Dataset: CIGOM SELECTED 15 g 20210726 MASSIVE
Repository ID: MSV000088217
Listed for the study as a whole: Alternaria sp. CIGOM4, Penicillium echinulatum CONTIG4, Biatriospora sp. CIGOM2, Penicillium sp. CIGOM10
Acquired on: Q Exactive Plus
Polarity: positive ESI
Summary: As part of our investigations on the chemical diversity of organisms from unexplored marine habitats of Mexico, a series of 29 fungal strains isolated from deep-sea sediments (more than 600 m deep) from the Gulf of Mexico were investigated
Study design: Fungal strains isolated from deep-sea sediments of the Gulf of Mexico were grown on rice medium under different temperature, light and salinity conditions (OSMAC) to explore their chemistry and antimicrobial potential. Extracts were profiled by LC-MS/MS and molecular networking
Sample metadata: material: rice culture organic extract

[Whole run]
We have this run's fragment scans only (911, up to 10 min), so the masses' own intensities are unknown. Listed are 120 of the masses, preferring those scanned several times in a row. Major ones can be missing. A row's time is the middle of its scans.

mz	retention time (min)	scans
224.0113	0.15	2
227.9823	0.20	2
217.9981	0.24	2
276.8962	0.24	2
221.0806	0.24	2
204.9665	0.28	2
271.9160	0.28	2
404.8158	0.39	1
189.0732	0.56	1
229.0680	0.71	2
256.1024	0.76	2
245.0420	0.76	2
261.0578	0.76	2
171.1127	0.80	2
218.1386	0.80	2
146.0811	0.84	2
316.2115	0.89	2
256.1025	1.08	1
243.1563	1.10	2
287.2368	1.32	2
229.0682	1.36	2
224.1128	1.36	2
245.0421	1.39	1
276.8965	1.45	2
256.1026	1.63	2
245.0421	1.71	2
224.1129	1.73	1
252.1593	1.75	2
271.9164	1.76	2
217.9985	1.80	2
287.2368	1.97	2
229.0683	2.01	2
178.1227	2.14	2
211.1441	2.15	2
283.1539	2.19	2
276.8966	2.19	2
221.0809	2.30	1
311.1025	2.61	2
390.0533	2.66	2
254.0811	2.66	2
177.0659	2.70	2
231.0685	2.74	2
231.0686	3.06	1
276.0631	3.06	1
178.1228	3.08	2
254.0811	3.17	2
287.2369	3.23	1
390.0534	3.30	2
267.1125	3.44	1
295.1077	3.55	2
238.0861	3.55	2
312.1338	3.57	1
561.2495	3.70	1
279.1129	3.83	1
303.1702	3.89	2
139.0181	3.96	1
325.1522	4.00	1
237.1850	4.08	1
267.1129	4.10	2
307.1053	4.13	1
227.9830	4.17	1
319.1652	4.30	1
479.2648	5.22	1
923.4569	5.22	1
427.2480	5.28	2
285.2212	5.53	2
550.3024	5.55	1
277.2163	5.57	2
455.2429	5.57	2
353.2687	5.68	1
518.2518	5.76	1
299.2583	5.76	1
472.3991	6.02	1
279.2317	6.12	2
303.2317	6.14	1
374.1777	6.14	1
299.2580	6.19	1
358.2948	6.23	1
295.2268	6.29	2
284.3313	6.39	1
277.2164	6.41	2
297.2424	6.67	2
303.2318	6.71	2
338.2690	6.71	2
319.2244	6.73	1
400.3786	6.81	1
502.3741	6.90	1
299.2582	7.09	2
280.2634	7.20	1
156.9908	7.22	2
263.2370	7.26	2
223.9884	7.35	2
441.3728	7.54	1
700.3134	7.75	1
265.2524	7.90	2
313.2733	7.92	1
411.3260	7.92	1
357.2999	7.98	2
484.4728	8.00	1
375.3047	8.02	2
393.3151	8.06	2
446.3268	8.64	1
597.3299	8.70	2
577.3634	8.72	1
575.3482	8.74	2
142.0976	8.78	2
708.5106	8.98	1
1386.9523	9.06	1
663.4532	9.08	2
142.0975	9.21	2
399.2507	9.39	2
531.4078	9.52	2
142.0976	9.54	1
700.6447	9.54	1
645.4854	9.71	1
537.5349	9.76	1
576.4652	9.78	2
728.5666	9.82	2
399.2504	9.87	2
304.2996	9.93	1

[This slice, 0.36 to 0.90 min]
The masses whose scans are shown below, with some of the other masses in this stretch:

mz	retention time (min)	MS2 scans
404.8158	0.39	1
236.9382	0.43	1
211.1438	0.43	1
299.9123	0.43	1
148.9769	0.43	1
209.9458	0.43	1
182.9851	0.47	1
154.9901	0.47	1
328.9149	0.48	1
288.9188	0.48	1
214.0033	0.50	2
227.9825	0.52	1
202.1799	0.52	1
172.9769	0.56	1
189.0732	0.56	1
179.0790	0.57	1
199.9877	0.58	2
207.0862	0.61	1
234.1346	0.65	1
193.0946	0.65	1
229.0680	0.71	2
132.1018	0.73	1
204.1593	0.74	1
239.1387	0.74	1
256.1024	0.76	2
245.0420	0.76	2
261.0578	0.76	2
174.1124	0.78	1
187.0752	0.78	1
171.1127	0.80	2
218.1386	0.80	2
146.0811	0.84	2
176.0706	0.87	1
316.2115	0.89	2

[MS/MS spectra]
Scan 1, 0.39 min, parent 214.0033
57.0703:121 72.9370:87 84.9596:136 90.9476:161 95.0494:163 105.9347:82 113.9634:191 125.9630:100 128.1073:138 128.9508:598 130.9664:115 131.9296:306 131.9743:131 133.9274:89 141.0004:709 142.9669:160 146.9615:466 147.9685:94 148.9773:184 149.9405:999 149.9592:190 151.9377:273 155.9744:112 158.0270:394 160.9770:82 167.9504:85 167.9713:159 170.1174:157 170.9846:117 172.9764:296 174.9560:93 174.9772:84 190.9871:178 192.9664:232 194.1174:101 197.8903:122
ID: Reads as inorganic or metal-containing ion. Estimated probability 0.80.

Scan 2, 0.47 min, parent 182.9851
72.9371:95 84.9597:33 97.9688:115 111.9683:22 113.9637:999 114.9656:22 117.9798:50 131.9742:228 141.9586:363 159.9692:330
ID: Reads as inorganic or metal-containing ion. Estimated probability 0.80.

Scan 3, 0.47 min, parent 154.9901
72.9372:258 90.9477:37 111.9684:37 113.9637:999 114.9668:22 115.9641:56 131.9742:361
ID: Reads as inorganic or metal-containing ion. Estimated probability 0.80.

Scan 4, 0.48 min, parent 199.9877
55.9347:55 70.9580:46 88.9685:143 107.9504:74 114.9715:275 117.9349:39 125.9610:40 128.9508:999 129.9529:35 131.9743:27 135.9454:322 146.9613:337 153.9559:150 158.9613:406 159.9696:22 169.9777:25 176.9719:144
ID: Reads as inorganic or metal-containing ion. Estimated probability 0.80.

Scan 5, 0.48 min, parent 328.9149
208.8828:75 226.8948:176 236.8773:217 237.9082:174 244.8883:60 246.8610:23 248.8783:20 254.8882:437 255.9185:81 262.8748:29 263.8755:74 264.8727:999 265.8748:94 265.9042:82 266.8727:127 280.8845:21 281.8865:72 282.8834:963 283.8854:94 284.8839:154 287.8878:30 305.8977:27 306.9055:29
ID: Reads as inorganic or metal-containing ion. Estimated probability 0.80.

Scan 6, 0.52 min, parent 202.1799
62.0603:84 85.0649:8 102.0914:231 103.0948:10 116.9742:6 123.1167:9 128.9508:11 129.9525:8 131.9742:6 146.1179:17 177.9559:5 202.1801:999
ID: Likely 4-Hydroxy-1-(2-hydroxyethyl)-2,2,6,6-tetramethylpiperidine, CC1(C)CC(O)CC(C)(C)N1CCO (C11H23NO2, [M+H]+). Estimated probability 0.78. Likely class: Piperidines.
Possible structures for C11H23NO2 [M+H]+ (probability):
  4-Hydroxy-1-(2-hydroxyethyl)-2,2,6,6-tetramethylpiperidine, CC1(C)CC(O)CC(C)(C)N1CCO: 0.78
  1-(2-hydroxyethyl)-2,2,5,6-tetramethylpiperidin-4-ol, CC1C(O)CC(C)(C)N(CCO)C1C: 0.04
  1-(2-hydroxyethyl)-2,2,5,5-tetramethylpiperidin-4-ol, CC1(C)CN(CCO)C(C)(C)CC1O: 0.04
  none of these: 0.14
Peaks:
  202.1801 C11H24NO2+ (precursor)
  146.1179 C7H16NO2+ (C4H8 lost)
  123.1167 C9H15+
  102.0914 C5H12NO+
  62.0603 C2H8NO+

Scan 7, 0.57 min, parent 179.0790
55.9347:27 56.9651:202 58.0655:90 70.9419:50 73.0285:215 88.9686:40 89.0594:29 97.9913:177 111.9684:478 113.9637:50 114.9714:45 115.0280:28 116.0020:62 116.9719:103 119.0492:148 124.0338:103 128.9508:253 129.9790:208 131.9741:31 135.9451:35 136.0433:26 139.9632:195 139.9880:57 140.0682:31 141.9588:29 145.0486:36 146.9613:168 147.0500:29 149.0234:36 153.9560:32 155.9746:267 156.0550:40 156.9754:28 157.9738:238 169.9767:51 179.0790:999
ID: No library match. No formula scored well. Fragments with one fitting formula: 89.0594 C4H9O2+, 73.0285 C3H5O2+, 58.0655 C3H8N+.

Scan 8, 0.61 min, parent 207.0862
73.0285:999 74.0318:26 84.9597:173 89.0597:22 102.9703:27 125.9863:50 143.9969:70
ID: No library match. Ranked ion formulas (unconfirmed): C8H15O6+, score 0.47. Fragments with one fitting formula: 73.0285 C3H5O2+.

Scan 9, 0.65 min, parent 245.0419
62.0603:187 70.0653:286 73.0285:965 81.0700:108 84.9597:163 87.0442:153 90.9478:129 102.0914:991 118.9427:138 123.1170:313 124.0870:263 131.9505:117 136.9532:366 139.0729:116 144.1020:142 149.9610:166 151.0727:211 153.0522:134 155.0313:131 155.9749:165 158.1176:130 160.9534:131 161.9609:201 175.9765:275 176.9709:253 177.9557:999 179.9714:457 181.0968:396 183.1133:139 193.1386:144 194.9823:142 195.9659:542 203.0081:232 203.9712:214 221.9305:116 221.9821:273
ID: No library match. No formula scored well. Fragments with one fitting formula: 124.0870 C6H10N3+, 87.0442 C4H7O2+, 73.0285 C3H5O2+, 70.0653 C4H8N+, 62.0603 C2H8NO+. Often a marker: 70.0653 (proline immonium); isomers are possible.

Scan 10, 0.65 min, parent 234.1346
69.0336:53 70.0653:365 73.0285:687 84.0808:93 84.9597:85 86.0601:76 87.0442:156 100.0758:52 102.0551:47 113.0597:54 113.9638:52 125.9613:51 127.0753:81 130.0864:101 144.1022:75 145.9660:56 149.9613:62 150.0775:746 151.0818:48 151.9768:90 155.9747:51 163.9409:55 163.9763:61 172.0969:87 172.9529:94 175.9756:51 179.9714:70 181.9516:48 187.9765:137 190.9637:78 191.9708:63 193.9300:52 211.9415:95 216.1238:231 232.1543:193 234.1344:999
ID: Ion formula probably C10H20NO5+. This scan alone may not settle the call. Estimated probability 0.75.
Peaks:
  234.1344 C10H20NO5+ (precursor)
  216.1238 C10H18NO4+ (H2O lost)
  172.0969 C8H14NO3+ (C2H6O2 lost)
  144.1022 C7H14NO2+ (C3H6O3 lost)
  130.0864 C6H12NO2+
  127.0753 C7H11O2+
  113.0597 C6H9O2+
  102.0551 C4H8NO2+
  100.0758 C5H10NO+
  87.0442 C4H7O2+
  86.0601 C4H8NO+
  84.0808 C5H10N+
  73.0285 C3H5O2+
  70.0653 C4H8N+
  69.0336 C4H5O+

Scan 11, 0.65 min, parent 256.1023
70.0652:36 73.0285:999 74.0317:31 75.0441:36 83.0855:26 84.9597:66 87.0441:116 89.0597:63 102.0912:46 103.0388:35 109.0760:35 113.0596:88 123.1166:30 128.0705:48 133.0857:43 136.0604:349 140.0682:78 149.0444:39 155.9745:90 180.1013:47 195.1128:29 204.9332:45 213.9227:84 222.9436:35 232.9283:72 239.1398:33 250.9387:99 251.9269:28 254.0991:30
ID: The ion is C8H18NO8+. Estimated probability 0.94.
Peaks:
  133.0857 C6H13O3+
  113.0596 C6H9O2+
  89.0597 C4H9O2+
  87.0441 C4H7O2+
  73.0285 C3H5O2+

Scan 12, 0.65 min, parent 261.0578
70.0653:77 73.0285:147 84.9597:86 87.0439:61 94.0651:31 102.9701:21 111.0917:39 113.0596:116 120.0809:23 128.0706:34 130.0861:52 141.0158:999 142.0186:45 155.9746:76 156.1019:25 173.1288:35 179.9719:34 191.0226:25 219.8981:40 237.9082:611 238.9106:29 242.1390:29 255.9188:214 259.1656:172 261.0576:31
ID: Likely formula C8H14O8 ([M+Na]+, ion C8H14NaO8+). This ion alone may not settle the call. Estimated probability 0.81.
Peaks:
  261.0576 C8H14NaO8+ (precursor)
  141.0158 C4H6NaO4+
  113.0596 C6H9O2+
  87.0439 C4H7O2+
  73.0285 C3H5O2+

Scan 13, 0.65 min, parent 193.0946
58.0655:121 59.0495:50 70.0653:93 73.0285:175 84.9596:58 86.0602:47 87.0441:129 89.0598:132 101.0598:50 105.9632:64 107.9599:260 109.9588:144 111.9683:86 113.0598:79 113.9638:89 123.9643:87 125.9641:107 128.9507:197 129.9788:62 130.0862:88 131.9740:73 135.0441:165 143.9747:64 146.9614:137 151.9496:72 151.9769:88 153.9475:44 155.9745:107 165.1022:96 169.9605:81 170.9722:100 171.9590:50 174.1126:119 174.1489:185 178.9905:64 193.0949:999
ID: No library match. No formula scored well. Fragments with one fitting formula: 130.0862 C6H12NO2+, 113.0598 C6H9O2+, 101.0598 C5H9O2+, 89.0598 C4H9O2+, 87.0441 C4H7O2+, 86.0602 C4H8NO+, 73.0285 C3H5O2+, 70.0653 C4H8N+, 59.0495 C3H7O+, 58.0655 C3H8N+. Often a marker: 89.0598 (polyethylene glycol unit), 70.0653 (proline immonium); isomers are possible.

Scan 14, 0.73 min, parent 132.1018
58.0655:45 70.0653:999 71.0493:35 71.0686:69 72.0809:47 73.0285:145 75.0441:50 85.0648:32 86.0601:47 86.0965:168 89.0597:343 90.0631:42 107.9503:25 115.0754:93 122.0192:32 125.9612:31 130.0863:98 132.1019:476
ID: The ion is C6H14NO2+. Estimated probability 1.00.
Peaks:
  132.1019 C6H14NO2+ (precursor)
  115.0754 C6H11O2+ (NH3 lost)
  89.0597 C4H9O2+ (C2H5N lost)
  86.0965 C5H12N+ (CH2O2 lost)
  86.0601 C4H8NO+ (C2H6O lost)
  75.0441 C3H7O2+ (C3H7N lost)
  73.0285 C3H5O2+ (C3H9N lost)
  72.0809 C4H10N+ (C2H4O2 lost)
  70.0653 C4H8N+ (C2H6O2 lost)
  58.0655 C3H8N+ (C3H6O2 lost)

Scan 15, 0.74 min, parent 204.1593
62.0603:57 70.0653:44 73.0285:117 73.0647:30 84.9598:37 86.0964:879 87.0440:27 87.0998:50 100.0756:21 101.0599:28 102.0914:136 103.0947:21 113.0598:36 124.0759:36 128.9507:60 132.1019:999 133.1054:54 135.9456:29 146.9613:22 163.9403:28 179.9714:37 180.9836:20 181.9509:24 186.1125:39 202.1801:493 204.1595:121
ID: Likely formula C10H21NO3 ([M+H]+, ion C10H22NO3+). Estimated probability 0.86. Likely class: Carboxylic acids and derivatives.
Peaks:
  204.1595 C10H22NO3+ (precursor)
  132.1019 C6H14NO2+ (C4H8O lost)
  102.0914 C5H12NO+
  86.0964 C5H12N+
  73.0285 C3H5O2+
  70.0653 C4H8N+
  62.0603 C2H8NO+

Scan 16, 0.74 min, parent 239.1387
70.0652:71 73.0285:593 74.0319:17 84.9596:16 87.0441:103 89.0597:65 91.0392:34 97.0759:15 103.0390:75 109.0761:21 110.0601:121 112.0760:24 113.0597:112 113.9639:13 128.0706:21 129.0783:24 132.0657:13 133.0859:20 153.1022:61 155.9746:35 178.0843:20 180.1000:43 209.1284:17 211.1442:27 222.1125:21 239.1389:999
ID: Likely formula C12H18N2O3 ([M+H]+, ion C12H19N2O3+). Estimated probability 0.84.
Possible structures for C12H18N2O3 [M+H]+ (probability):
  Secobarbital, C=CCC1(C(C)CCC)C(O)=NC(=O)N=C1O: 0.36
  none of these: 0.64
Peaks:
  239.1389 C12H19N2O3+ (precursor)
  211.1442 C11H19N2O2+ (CO lost)
  153.1022 C8H13N2O+ (C4H6O2 lost)
  113.0597 C6H9O2+
  112.0760 C6H10NO+
  110.0601 C6H8NO+
  103.0390 C4H7O3+
  91.0392 C3H7O3+
  87.0441 C4H7O2+
  73.0285 C3H5O2+
  70.0652 C4H8N+

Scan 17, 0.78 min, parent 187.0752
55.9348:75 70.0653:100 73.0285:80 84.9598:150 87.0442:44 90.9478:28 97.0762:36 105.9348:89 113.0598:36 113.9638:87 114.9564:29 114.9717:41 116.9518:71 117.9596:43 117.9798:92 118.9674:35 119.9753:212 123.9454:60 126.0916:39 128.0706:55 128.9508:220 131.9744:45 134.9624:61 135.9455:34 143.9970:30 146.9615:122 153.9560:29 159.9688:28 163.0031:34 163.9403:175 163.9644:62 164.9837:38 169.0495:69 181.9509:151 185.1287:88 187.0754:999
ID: Reads as inorganic or metal-containing ion. Estimated probability 0.80.

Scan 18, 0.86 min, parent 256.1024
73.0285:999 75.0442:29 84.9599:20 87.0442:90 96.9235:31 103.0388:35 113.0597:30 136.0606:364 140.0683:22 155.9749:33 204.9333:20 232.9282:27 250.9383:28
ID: This mass peaks at the same time as that of scan 12, and the two masses fit one molecule, C8H14O8, as [M+Na]+ there and [M+NH4]+ here. The ion is then C8H18NO8+.
Peaks:
  87.0442 C4H7O2+
  73.0285 C3H5O2+

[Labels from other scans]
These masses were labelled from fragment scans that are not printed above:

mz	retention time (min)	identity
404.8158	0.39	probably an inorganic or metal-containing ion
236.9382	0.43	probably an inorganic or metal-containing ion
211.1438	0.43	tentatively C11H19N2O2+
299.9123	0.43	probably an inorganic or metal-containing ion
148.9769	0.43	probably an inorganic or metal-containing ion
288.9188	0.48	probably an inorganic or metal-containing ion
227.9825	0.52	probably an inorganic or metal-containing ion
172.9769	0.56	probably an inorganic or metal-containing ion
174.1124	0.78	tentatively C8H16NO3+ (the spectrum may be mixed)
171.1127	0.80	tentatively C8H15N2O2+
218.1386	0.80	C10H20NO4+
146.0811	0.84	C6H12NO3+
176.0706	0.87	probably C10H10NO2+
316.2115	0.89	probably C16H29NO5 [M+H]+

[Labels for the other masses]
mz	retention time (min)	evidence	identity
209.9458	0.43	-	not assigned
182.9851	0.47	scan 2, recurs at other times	probably an inorganic or metal-containing ion (perhaps background, or a peak's tail)
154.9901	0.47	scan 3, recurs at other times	probably an inorganic or metal-containing ion (perhaps background, or a peak's tail)
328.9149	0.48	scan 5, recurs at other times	probably an inorganic or metal-containing ion (perhaps background, or a peak's tail)
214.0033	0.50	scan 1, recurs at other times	probably an inorganic or metal-containing ion (perhaps background, or a peak's tail)
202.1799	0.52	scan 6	likely 4-Hydroxy-1-(2-hydroxyethyl)-2,2,6,6-tetramethylpiperidine, C11H23NO2 [M+H]+, usually a lab contaminant
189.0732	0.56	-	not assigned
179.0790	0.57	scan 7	not assigned
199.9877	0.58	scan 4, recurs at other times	probably an inorganic or metal-containing ion (perhaps background, or a peak's tail)
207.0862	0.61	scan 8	not assigned
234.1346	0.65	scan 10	tentatively C10H20NO5+
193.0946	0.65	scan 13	not assigned
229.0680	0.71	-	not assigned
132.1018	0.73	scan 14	C6H14NO2+
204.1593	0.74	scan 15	probably C10H21NO3 [M+H]+
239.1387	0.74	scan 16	probably C12H18N2O3 [M+H]+
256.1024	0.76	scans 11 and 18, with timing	probably [M+NH4]+ of the molecule that gives 261.0578 (C8H14O8)
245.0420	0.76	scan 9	not assigned
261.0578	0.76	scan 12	probably C8H14O8 [M+Na]+
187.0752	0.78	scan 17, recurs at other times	probably an inorganic or metal-containing ion (perhaps background, or a peak's tail)

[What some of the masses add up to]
- At 0.76 min, 2 masses probably come from one molecule, C8H14O8: 261.0578 [M+Na]+ and 256.1024 [M+NH4]+.